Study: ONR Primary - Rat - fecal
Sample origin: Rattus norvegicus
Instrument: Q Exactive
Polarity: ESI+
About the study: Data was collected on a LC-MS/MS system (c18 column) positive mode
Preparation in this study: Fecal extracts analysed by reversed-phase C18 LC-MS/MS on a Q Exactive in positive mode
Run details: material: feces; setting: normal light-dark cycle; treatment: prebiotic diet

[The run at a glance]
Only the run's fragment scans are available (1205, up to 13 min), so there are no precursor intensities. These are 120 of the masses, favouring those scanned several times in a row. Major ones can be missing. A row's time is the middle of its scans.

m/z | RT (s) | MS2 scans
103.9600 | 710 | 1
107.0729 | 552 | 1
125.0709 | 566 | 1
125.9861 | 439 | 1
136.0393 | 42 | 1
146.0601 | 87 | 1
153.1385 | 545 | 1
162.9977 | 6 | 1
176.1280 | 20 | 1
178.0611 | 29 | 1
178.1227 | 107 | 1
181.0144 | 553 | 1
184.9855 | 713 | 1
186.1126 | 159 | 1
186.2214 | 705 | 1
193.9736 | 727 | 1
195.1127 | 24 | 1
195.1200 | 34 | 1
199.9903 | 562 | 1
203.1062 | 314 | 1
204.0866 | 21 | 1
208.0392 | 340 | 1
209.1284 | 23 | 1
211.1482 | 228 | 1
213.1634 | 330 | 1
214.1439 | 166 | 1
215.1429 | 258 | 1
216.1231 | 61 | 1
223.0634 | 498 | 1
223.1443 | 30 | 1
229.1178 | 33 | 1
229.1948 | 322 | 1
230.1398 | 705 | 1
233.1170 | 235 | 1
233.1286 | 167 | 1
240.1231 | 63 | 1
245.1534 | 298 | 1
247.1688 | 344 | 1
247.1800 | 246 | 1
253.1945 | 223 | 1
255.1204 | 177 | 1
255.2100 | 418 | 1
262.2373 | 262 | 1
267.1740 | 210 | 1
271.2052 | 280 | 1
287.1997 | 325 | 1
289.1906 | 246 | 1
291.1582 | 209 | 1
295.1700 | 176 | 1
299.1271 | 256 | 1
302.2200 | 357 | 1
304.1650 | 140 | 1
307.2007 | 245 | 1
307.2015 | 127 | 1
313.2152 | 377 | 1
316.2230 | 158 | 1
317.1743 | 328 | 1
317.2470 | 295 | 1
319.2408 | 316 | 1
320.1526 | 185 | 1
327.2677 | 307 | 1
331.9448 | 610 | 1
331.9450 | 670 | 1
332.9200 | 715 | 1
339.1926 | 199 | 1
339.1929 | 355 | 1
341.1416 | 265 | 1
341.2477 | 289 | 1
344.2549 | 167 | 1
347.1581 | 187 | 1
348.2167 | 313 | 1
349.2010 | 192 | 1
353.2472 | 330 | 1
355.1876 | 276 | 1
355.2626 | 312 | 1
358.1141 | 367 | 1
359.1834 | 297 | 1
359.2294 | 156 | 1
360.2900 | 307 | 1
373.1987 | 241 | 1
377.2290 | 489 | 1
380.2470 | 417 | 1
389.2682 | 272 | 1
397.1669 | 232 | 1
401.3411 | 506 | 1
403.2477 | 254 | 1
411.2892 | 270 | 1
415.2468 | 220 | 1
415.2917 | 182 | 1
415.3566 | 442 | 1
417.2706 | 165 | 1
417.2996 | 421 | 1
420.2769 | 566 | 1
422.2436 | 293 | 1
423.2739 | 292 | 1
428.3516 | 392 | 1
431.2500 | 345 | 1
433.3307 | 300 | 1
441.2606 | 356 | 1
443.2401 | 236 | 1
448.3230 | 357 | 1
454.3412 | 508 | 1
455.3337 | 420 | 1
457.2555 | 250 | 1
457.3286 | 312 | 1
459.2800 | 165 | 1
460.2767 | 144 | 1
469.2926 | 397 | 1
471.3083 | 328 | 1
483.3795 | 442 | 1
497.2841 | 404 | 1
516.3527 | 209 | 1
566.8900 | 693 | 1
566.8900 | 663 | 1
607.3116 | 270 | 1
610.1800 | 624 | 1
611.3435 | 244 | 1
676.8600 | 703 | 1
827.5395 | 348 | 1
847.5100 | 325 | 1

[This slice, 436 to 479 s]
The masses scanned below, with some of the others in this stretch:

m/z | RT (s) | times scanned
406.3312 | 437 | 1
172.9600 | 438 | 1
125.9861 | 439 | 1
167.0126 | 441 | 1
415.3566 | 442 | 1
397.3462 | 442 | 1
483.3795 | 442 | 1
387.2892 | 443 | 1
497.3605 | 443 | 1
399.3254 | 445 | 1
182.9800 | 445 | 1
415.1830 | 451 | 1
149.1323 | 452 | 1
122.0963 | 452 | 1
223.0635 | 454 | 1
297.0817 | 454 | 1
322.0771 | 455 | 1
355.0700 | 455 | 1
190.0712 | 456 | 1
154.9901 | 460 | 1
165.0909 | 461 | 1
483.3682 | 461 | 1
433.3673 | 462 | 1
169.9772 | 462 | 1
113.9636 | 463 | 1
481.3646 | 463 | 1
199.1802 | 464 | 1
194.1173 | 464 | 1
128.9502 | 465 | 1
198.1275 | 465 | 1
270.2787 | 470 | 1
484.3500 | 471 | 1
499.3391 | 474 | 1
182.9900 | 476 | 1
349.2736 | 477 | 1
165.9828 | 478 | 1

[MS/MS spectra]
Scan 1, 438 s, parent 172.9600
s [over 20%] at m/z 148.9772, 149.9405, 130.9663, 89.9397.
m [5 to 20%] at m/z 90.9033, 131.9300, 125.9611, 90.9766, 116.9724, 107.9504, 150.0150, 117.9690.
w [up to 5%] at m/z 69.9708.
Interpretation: Reads as inorganic or metal-containing ion.

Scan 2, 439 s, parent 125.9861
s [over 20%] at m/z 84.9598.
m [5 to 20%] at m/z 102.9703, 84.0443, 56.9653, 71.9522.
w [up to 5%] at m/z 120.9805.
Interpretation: Likely calcium adduct ion: CaC3H4NO2+.

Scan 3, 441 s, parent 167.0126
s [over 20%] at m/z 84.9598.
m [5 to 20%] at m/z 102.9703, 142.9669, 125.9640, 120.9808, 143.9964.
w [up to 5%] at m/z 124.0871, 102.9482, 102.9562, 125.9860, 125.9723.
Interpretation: Reads as inorganic or metal-containing ion.

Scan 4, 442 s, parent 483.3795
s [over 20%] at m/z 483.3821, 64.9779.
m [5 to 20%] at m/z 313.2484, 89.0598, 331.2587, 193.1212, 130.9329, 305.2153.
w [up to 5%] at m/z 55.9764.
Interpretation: Best ion formula, uncertain: C30H52NaO3+. A better scan would help confirm this.

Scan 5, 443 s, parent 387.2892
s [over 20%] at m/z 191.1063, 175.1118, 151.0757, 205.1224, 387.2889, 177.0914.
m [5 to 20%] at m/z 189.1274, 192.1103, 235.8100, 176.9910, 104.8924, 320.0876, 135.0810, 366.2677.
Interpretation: Best ion formula, uncertain: C25H39O3+.
Candidates, with the chance of each: 11'-Carboxy-gamma-chromanol, Cc1c(O)cc2c(c1C)OC(C)(CCCC(C)CCCC(C)CCC(=O)O)CC2 as [M+H-H2O]+: 0.25; CC(=O)C(C)CCCC(C)=CCCC1(C)CCc2c(C)c(O)c(C)c(C)c2O1 as [M+H]+: 0.06; none of these: 0.69

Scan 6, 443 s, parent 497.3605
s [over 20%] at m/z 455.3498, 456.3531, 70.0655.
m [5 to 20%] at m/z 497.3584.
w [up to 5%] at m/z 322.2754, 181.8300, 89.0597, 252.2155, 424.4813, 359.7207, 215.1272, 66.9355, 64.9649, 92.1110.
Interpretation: Neutral losses: C2H2O to 455.3498. Fragments with one fitting formula: 70.0655 C4H8N+. Possible markers: 70.0655 (proline immonium). No formula scored well. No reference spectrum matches.

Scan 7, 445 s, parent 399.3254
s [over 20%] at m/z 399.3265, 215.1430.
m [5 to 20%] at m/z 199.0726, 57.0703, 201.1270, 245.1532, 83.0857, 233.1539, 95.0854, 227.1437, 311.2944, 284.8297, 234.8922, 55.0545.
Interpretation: Best ion formula, uncertain: C27H43O2+.
Candidates for C27H42O2 [M+H]+, with the chance of each: CC(C)CCCC(C)C1CCC2C3=C(CCC21C)C1(C)CCC(O)CC1=CC3=O: 0.07; CCCCCC1(C2CCC(CCC)CC2)CCC(C(=O)Oc2ccccc2)CC1: 0.05; none of these: 0.88

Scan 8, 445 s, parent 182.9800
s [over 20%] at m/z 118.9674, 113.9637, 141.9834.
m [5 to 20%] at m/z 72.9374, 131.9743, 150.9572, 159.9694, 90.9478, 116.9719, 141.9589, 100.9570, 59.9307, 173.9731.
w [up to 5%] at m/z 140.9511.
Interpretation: Reads as inorganic or metal-containing ion.

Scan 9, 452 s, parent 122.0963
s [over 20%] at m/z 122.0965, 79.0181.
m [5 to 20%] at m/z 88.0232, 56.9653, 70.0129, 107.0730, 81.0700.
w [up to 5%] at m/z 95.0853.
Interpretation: The ion is C8H12N+. A better scan would help confirm this.

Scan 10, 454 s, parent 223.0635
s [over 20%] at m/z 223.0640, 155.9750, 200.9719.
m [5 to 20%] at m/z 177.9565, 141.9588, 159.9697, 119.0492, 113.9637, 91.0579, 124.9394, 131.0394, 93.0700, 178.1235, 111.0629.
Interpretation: Reads as inorganic or metal-containing ion.

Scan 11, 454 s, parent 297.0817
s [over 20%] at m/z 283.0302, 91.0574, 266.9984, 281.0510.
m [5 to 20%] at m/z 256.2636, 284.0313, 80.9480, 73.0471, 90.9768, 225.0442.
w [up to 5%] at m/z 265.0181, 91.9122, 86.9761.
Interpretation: Likely iron adduct ion: FeC10H25O4S+.

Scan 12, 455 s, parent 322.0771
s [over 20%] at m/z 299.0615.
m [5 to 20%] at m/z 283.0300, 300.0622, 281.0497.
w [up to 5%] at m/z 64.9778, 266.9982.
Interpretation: Reads as siloxane background ion.

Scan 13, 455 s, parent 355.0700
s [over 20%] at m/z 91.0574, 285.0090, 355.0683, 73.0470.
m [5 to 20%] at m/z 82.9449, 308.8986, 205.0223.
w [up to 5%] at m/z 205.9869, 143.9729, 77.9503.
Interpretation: Reads as siloxane background ion.

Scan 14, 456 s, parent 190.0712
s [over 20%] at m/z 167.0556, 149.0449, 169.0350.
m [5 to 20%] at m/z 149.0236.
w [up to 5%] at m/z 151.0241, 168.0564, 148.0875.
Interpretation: Reads as siloxane background ion.

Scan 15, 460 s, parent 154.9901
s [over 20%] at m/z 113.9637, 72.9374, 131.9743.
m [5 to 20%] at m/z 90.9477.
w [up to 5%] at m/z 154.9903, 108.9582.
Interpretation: Reads as inorganic or metal-containing ion.

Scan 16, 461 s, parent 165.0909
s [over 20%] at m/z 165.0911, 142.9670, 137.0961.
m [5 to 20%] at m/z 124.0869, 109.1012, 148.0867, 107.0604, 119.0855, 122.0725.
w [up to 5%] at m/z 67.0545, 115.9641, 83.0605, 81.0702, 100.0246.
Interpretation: Neutral losses: CO to 137.0961, CH2O2 to 119.0855. C10H13O2+; most likely C10H12O2 as [M+H]+. No structure assigned.

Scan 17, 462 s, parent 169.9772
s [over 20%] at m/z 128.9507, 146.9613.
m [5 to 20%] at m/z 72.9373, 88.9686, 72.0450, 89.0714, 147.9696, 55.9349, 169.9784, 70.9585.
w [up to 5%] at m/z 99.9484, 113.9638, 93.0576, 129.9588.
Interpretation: Reads as inorganic or metal-containing ion.

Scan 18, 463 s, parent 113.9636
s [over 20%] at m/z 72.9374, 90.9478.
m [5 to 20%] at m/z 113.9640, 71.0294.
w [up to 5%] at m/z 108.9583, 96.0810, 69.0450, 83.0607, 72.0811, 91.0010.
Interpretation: Likely iron adduct ion: FeC2H4NO+.

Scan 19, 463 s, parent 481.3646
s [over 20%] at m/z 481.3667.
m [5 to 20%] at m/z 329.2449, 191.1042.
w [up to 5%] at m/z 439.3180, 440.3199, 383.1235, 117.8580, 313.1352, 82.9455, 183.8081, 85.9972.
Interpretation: Neutral losses: C3H6 to 439.3180. Best ion formula, uncertain: C30H50NaO3+.

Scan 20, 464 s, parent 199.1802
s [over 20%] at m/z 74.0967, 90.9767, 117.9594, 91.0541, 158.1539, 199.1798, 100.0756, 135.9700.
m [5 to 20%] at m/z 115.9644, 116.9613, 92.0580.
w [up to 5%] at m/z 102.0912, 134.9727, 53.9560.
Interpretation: Best ion formula, uncertain: C11H23N2O+.

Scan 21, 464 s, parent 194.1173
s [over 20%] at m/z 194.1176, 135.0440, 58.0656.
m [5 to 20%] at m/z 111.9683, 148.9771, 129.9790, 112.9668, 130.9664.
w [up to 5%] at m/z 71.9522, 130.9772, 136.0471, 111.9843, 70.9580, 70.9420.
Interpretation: Neutral losses: C3H9N to 135.0440. C11H16NO2+; most likely C11H16NO2 as [M]+. No structure assigned.
Candidates for C11H16NO2 [M]+, with the chance of each: (4-carboxyphenyl)methyl-trimethylazanium, C[N+](C)(C)Cc1ccc(C(=O)O)cc1: 0.53; none of these: 0.47

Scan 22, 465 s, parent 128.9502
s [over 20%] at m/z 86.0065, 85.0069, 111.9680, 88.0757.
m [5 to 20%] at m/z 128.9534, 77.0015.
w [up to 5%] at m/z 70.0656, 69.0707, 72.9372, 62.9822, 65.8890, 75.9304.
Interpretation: Best ion formula, uncertain: C2H3Cl2O2+. Much of the strong signal is not assigned to this ion.

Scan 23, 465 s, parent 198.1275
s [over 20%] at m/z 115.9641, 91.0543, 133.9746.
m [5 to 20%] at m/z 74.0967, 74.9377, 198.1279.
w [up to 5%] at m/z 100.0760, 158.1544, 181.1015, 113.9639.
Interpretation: The ion is C14H16N+. Much of the strong signal is not assigned to this ion.

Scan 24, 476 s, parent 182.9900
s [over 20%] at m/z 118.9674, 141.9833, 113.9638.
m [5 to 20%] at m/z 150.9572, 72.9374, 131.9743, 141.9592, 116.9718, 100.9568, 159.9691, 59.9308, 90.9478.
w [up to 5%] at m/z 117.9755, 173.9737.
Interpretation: Reads as inorganic or metal-containing ion.

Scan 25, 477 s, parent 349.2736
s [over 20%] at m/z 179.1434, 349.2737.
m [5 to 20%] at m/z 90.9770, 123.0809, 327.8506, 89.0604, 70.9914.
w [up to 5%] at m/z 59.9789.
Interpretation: C22H37O3+; most likely C22H36O3 as [M+H]+. No structure assigned. A better scan would help confirm this.
Candidates for C22H36O3 [M+H]+, with the chance of each: 12,15-Epoxy-13,14-dimethyleicosa-10,12,14-trienoic acid, CCCCCc1oc(C=CCCCCCCCCC(=O)O)c(C)c1C: 0.45; 10-(4-octylfuran-3-yl)dec-8-enoic acid, CCCCCCCCc1cocc1CC=CCCCCCCC(=O)O: 0.04; none of these: 0.51

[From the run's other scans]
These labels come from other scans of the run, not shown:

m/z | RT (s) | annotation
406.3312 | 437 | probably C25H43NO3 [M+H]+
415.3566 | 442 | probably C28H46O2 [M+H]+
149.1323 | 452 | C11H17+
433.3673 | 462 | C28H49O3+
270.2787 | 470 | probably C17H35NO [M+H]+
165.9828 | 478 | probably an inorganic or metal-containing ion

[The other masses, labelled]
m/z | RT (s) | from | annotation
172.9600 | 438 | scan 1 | probably an inorganic or metal-containing ion
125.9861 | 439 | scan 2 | probably a calcium adduct ion
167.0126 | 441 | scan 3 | probably an inorganic or metal-containing ion
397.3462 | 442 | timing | probably [M+H-H2O]+ of the molecule that gives 415.3566 (C28H46O2)
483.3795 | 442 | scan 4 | tentatively C30H52NaO3+
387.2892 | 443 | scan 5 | tentatively C25H39O3+
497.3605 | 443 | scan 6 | unknown
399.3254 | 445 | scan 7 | tentatively C27H43O2+
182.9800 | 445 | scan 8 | probably an inorganic or metal-containing ion
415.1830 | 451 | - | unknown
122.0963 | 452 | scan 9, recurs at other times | probably C8H12N+ (perhaps background, or a peak's tail)
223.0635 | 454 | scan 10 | probably an inorganic or metal-containing ion
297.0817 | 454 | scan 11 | probably an iron adduct ion
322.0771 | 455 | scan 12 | probably a siloxane background ion
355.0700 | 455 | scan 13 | probably a siloxane background ion
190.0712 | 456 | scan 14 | probably a siloxane background ion
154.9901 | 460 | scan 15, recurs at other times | probably an inorganic or metal-containing ion (perhaps background, or a peak's tail)
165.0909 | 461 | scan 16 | probably C10H12O2 [M+H]+
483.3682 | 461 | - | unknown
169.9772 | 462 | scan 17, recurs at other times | probably an inorganic or metal-containing ion (perhaps background, or a peak's tail)
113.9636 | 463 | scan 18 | probably an iron adduct ion
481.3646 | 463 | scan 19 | tentatively C30H50NaO3+
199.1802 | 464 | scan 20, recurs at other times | tentatively C11H23N2O+ (perhaps background, or a peak's tail)
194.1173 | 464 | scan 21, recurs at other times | probably C11H16NO2 [M]+ (perhaps background, or a peak's tail)
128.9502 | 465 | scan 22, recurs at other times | tentatively C2H3Cl2O2+ (the spectrum may be mixed) (perhaps background, or a peak's tail)
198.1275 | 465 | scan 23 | probably C14H16N+ (the spectrum may be mixed)
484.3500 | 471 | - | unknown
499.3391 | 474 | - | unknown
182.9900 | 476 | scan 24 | probably an inorganic or metal-containing ion
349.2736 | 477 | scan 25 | probably C22H36O3 [M+H]+

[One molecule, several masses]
- At 442 s, 2 masses probably come from one molecule, C28H46O2: 415.3566 [M+H]+ and 397.3462 [M+H-H2O]+.